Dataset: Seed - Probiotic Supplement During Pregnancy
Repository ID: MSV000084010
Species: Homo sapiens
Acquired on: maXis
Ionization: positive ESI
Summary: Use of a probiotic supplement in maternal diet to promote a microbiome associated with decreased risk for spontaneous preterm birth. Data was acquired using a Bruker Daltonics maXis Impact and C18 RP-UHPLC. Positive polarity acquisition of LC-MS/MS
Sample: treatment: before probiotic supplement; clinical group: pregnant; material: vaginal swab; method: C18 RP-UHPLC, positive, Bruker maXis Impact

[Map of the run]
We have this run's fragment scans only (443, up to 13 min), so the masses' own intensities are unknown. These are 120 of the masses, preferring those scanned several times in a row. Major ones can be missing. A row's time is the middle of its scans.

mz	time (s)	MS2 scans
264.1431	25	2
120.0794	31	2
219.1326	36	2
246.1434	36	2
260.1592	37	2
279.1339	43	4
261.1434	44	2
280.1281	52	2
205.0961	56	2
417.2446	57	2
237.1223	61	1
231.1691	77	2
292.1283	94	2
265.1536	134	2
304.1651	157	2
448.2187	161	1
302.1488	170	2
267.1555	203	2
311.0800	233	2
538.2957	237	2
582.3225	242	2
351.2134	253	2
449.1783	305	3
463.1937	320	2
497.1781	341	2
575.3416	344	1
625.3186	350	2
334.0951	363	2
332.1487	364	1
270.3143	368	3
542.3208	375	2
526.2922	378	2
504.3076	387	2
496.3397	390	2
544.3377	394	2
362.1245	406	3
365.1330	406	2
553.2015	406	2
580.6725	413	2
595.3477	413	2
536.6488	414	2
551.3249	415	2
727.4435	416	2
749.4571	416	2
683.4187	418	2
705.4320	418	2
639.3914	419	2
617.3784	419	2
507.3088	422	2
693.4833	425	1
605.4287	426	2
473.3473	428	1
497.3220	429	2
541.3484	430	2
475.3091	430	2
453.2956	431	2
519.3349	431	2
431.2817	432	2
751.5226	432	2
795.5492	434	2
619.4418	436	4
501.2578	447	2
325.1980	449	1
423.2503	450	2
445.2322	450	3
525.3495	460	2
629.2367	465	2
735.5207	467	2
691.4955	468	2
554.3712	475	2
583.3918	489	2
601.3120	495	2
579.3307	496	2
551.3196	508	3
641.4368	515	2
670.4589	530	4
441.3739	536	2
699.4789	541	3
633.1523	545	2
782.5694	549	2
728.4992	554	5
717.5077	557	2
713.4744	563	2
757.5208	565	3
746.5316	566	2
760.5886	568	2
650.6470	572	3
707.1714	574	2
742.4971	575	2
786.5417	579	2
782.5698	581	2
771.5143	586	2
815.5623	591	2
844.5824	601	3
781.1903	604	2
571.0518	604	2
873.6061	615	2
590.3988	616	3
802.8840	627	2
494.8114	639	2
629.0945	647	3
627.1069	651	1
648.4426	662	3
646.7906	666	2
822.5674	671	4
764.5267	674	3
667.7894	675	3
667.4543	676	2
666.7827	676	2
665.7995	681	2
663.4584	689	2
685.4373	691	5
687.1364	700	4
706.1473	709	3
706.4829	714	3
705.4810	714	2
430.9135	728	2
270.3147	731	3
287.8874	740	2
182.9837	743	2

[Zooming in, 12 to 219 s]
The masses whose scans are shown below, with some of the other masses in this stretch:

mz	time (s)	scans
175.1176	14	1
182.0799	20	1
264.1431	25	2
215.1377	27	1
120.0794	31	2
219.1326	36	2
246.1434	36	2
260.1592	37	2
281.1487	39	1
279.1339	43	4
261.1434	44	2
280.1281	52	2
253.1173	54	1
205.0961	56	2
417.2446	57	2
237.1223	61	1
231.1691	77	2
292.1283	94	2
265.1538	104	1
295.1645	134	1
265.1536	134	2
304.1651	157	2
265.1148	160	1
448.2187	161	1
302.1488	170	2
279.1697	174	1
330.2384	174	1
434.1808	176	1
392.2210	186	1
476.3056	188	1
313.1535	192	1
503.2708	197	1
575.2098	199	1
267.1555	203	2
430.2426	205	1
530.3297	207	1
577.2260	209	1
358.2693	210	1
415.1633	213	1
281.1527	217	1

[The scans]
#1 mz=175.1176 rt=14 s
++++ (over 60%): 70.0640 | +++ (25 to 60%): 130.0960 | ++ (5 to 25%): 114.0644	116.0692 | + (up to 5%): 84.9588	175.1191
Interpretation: [M+H]+ of C6H14N4O2; a weak lead is Arginine, NC(N)=NCCCC(N)C(=O)O or something close to it. (p = 0.54). Likely class: Carboxylic acids and derivatives.
Annotated peaks: m/z 175.1191 precursor; m/z 130.0960 C5H12N3O+; m/z 116.0692 C5H10NO2+; m/z 114.0644 C4H8N3O+; m/z 70.0640 C4H8N+
Candidates for C6H14N4O2 [M+H]+, with the chance of each: 0.48 Arginine, NC(N)=NCCCC(N)C(=O)O; 0.04 2-amino-4-[carbamimidoyl(methyl)amino]butanoic acid, CN(CCC(N)C(=O)O)C(=N)N; 0.48 none of these

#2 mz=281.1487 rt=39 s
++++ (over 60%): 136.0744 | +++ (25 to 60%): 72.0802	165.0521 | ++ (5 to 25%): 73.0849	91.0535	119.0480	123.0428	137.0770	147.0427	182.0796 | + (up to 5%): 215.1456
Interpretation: C14H21N2O4+; most likely C14H20N2O4 as [M+H]+. No structure assigned. (p = 0.99). Likely class: Carboxylic acids and derivatives.
Annotated peaks: m/z 182.0796 C9H12NO3+; m/z 165.0521 C9H9O3+; m/z 147.0427 C9H7O2+; m/z 136.0744 C8H10NO+; m/z 123.0428 C7H7O2+; m/z 119.0480 C8H7O+; m/z 91.0535 C7H7+; m/z 72.0802 C4H10N+

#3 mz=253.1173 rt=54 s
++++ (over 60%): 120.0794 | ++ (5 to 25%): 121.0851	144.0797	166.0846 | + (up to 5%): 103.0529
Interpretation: [M+H]+ of C12H16N2O4; a weak lead is Ser-phe, NC(CO)C(=O)NC(Cc1ccccc1)C(=O)O or something close to it. (p = 0.68).
Annotated peaks: m/z 166.0846 C9H12NO2+; m/z 144.0797 C10H10N+; m/z 120.0794 C8H10N+

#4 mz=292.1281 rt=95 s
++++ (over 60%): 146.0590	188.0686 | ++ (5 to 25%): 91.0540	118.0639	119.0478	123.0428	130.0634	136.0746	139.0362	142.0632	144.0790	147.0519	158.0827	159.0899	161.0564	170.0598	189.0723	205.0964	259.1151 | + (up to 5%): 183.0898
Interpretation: [M+H]+ of C14H17N3O4; a weak lead is NC(CO)C(=O)NC(Cc1c[nH]c2ccccc12)C(=O)O or something close to it. (p = 0.65). Likely class: Carboxylic acids and derivatives.
Annotated peaks: m/z 205.0964 C11H13N2O2+; m/z 188.0686 C11H10NO2+; m/z 183.0898 C12H11N2+; m/z 170.0598 C11H8NO+; m/z 159.0899 C10H11N2+; m/z 146.0590 C9H8NO+; m/z 144.0790 C10H10N+; m/z 142.0632 C10H8N+; m/z 136.0746 C8H10NO+; m/z 130.0634 C9H8N+; m/z 123.0428 C7H7O2+; m/z 119.0478 C8H7O+; m/z 118.0639 C8H8N+; m/z 91.0540 C7H7+

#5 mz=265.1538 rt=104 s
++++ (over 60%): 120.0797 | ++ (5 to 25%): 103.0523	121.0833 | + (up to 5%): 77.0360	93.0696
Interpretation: [M+H]+ of C14H20N2O3; a weak lead is Phenylalanylvaline, CC(C)C(NC(=O)C(N)Cc1ccccc1)C(=O)O or something close to it. (p = 0.67).
Annotated peaks: m/z 120.0797 C8H10N+; m/z 103.0523 C8H7+; m/z 93.0696 C7H9+

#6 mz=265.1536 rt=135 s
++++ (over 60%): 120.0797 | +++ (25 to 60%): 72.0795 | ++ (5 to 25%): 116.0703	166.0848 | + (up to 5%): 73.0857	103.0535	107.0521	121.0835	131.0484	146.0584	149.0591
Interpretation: C14H21N2O3+; most likely C14H20N2O3 as [M+H]+. No structure assigned. (p = 1.00).
Annotated peaks: m/z 166.0848 C9H12NO2+; m/z 149.0591 C9H9O2+; m/z 120.0797 C8H10N+; m/z 116.0703 C5H10NO2+; m/z 103.0535 C8H7+; m/z 72.0795 C4H10N+
Candidates for C14H20N2O3 [M+H]+, with the chance of each: 0.10 Valylphenylalanine, CC(C)C(N)C(=O)NC(Cc1ccccc1)C(=O)O; 0.90 none of these

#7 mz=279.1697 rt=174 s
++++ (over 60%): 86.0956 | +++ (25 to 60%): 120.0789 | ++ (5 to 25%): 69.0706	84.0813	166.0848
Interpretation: Likely H-Ile-Phe, CCC(C)C(N)C(=O)NC(Cc1ccccc1)C(=O)O or a close isomer (C15H22N2O3, [M+H]+). (p = 0.74).
Annotated peaks: m/z 166.0848 C9H12NO2+; m/z 120.0789 C8H10N+; m/z 86.0956 C5H12N+; m/z 84.0813 C5H10N+; m/z 69.0706 C5H9+
Candidates for C15H22N2O3 [M+H]+, with the chance of each: 0.35 H-Ile-Phe, CCC(C)C(N)C(=O)NC(Cc1ccccc1)C(=O)O; 0.22 H-Leu-Phe-OH, CC(C)CC(N)C(=O)NC(Cc1ccccc1)C(=O)O; 0.43 none of these

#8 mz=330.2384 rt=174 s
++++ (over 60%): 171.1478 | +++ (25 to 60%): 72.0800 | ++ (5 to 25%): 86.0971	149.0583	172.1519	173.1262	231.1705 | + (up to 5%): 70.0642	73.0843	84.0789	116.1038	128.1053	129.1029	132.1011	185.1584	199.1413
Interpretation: C16H32N3O4+; most likely C16H31N3O4 as [M+H]+. No structure assigned. (p = 0.96).
Annotated peaks: m/z 231.1705 C11H23N2O3+; m/z 173.1262 C8H17N2O2+; m/z 171.1478 C9H19N2O+; m/z 149.0583 C9H9O2+; m/z 86.0971 C5H12N+; m/z 72.0800 C4H10N+
Candidates for C16H31N3O4 [M+H]+, with the chance of each: 0.29 Val-Val-Leu, CC(C)CC(NC(=O)C(NC(=O)C(N)C(C)C)C(C)C)C(=O)O; 0.18 Val-Val-Ile, CCC(C)C(NC(=O)C(NC(=O)C(N)C(C)C)C(C)C)C(=O)O; 0.53 none of these

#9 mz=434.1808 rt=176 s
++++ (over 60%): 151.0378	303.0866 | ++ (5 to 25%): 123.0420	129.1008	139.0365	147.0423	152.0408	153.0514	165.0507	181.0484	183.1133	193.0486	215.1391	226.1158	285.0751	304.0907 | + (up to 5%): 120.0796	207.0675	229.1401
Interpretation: Best ion formula, uncertain: C22H28NO8+. (p = 0.66).
Annotated peaks: m/z 285.0751 C16H13O5+; m/z 229.1401 C12H21O4+; m/z 215.1391 C15H19O+; m/z 193.0486 C10H9O4+; m/z 183.1133 C14H15+; m/z 181.0484 C9H9O4+; m/z 151.0378 C8H7O3+; m/z 147.0423 C9H7O2+; m/z 139.0365 C7H7O3+; m/z 123.0420 C7H7O2+; m/z 120.0796 C8H10N+

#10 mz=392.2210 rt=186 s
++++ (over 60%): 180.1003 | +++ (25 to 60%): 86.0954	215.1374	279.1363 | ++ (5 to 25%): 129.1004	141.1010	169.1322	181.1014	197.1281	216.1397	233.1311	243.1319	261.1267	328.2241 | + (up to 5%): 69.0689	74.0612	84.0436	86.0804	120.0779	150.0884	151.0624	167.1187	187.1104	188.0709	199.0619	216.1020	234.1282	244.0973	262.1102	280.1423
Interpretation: Fragments with one fitting formula: 86.0954 C5H12N+. Possible markers: 86.0954 (leucine or isoleucine immonium). Ranked ion formulas (unconfirmed): C17H34N3O5S+, score 0.12. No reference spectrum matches.

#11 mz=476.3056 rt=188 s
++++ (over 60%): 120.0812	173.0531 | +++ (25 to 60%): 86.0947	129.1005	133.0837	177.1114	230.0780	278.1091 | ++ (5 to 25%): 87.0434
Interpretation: Best ion formula, uncertain: C20H46NO11+. This scan alone may not settle the call.

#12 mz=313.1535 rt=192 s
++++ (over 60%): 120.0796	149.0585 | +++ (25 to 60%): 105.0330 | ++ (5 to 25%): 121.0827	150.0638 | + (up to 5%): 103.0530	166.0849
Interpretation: [M+H]+ of C18H20N2O3; a weak lead is Phe-Phe, NC(Cc1ccccc1)C(=O)NC(Cc1ccccc1)C(=O)O or something close to it. (p = 0.64).
Annotated peaks: m/z 166.0849 C9H12NO2+; m/z 149.0585 C9H9O2+; m/z 120.0796 C8H10N+; m/z 105.0330 C7H5O+

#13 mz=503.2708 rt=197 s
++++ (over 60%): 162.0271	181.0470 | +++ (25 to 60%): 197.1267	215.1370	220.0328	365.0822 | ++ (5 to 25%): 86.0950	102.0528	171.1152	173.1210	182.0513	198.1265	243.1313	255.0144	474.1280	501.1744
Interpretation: C22H39N4O9+; most likely C22H38N4O9 as [M+H]+. No structure assigned. This scan alone may not settle the call. (p = 0.89).
Annotated peaks: m/z 243.1313 C11H19N2O4+; m/z 220.0328 C9H6N3O4+; m/z 215.1370 C10H19N2O3+; m/z 198.1265 C14H16N+; m/z 197.1267 C10H17N2O2+; m/z 181.0470 C9H9O4+; m/z 171.1152 C13H15+; m/z 162.0271 C7H4N3O2+; m/z 86.0950 C5H12N+
Candidates for C22H38N4O9 [M+H]+, with the chance of each: 0.13 CC(C)CC(N)C(=O)NC(CCC(=O)O)C(=O)NC(CCC(=O)O)C(=O)NC(CC(C)C)C(=O)O; 0.87 none of these

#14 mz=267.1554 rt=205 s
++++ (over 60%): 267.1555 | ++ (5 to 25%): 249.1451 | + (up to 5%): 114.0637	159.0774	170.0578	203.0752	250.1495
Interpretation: [M+Na]+ of C13H24O4; a weak lead is Brassylic acid, O=C(O)CCCCCCCCCCCC(=O)O or something close to it. (p = 0.51).
Annotated peaks: m/z 267.1555 precursor; m/z 249.1451 C13H22NaO3+
Candidates for C13H24O4 [M+Na]+, with the chance of each: 0.38 Brassylic acid, O=C(O)CCCCCCCCCCCC(=O)O; 0.03 7-Megastigmene-3,5,6,9-tetraol, CC(O)C=CC1(O)C(C)(C)CC(O)CC1(C)O; 0.59 none of these

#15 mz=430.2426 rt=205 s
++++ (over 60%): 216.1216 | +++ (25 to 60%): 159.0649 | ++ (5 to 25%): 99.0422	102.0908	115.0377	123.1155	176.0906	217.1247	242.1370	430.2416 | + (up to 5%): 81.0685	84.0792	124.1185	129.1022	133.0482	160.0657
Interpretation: [M+H]+ of C21H35NO8, probably COC(=O)CCC(=O)OCCN1C(C)(C)CC(OC(=O)CCC(=O)OC)CC1(C)C. (p = 0.78).
Annotated peaks: m/z 430.2416 precursor; m/z 242.1370 C12H20NO4+; m/z 216.1216 C10H18NO4+; m/z 176.0906 C7H14NO4+; m/z 159.0649 C7H11O4+ (piece *CCOC(=O)CCC(=O)OC); m/z 123.1155 C9H15+; m/z 115.0377 C5H7O3+ (piece *C(=O)CCC(=O)OC); m/z 102.0908 C5H12NO+; m/z 99.0422 C5H7O2+
Candidates for C21H35NO8 [M+H]+, with the chance of each: 0.78 COC(=O)CCC(=O)OCCN1C(C)(C)CC(OC(=O)CCC(=O)OC)CC1(C)C; 0.22 none of these

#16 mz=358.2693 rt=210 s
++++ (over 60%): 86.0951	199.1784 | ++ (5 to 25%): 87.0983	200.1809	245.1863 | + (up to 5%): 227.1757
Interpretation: C18H36N3O4+; most likely C18H35N3O4 as [M+H]+. No structure assigned. (p = 0.99).
Annotated peaks: m/z 199.1784 C11H23N2O+; m/z 86.0951 C5H12N+
Candidates for C18H35N3O4 [M+H]+, with the chance of each: 0.15 Leu-leu-leu, CC(C)CC(N)C(=O)NC(CC(C)C)C(=O)NC(CC(C)C)C(=O)O; 0.04 Ile-Ile-Ile, CCC(C)C(N)C(=O)NC(C(=O)NC(C(=O)O)C(C)CC)C(C)CC; 0.81 none of these

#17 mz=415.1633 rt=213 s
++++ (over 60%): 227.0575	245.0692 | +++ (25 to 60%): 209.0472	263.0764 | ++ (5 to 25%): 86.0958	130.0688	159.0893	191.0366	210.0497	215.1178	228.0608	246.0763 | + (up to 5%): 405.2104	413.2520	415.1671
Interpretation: Reads as metal adduct ion. This scan alone may not settle the call. (p = 0.75)

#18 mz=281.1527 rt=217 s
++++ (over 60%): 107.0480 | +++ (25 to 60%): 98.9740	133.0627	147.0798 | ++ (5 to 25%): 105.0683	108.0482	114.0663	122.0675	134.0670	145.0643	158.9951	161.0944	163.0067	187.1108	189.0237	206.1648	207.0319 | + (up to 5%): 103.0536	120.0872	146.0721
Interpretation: Best ion formula, uncertain: C19H21O2+. (p = 0.70).
Annotated peaks: m/z 187.1108 C13H15O+; m/z 161.0944 C11H13O+; m/z 147.0798 C10H11O+; m/z 145.0643 C10H9O+; m/z 133.0627 C9H9O+; m/z 107.0480 C7H7O+; m/z 105.0683 C8H9+; m/z 103.0536 C8H7+

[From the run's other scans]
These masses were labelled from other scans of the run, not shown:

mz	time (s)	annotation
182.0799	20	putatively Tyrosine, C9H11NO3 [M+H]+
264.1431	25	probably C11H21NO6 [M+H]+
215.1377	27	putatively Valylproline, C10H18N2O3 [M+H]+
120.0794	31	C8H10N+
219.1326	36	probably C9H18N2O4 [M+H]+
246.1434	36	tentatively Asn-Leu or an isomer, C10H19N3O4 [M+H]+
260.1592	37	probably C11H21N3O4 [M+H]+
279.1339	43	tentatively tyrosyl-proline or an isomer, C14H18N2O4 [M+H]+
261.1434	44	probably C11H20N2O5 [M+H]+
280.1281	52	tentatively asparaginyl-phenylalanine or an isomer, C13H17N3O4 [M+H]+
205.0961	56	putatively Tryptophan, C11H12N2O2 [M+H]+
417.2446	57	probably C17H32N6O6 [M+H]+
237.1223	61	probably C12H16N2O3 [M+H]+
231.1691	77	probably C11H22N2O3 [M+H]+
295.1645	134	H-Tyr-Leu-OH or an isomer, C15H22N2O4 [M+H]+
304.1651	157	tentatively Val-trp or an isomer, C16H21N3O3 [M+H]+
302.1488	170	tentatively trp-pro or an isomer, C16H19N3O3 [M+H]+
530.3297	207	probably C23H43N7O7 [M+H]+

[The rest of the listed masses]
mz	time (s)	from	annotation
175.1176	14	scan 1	tentatively Arginine or an isomer, C6H14N4O2 [M+H]+
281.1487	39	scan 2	probably C14H20N2O4 [M+H]+
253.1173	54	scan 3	tentatively Ser-phe or an isomer, C12H16N2O4 [M+H]+
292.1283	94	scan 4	tentatively NC(CO)C(=O)NC(Cc1c[nH]c2ccccc12)C(=O)O or an isomer, C14H17N3O4 [M+H]+
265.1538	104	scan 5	tentatively Phenylalanylvaline or an isomer, C14H20N2O3 [M+H]+
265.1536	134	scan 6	probably C14H20N2O3 [M+H]+
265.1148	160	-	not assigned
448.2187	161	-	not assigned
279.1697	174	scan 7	likely H-Ile-Phe or an isomer, C15H22N2O3 [M+H]+
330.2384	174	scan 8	probably C16H31N3O4 [M+H]+
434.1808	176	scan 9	tentatively C22H28NO8+
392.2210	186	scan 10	not assigned
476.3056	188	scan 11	tentatively C20H46NO11+
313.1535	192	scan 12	tentatively Phe-Phe or an isomer, C18H20N2O3 [M+H]+
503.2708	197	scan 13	probably C22H38N4O9 [M+H]+
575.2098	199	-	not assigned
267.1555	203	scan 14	tentatively Brassylic acid or an isomer, C13H24O4 [M+Na]+, usually a lab contaminant
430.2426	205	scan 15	likely COC(=O)CCC(=O)OCCN1C(C)(C)CC(OC(=O)CCC(=O)OC)CC1(C)C, C21H35NO8 [M+H]+, usually a lab contaminant
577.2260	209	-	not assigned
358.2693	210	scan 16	probably C18H35N3O4 [M+H]+
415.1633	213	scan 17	probably a metal adduct ion
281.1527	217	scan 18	tentatively C19H21O2+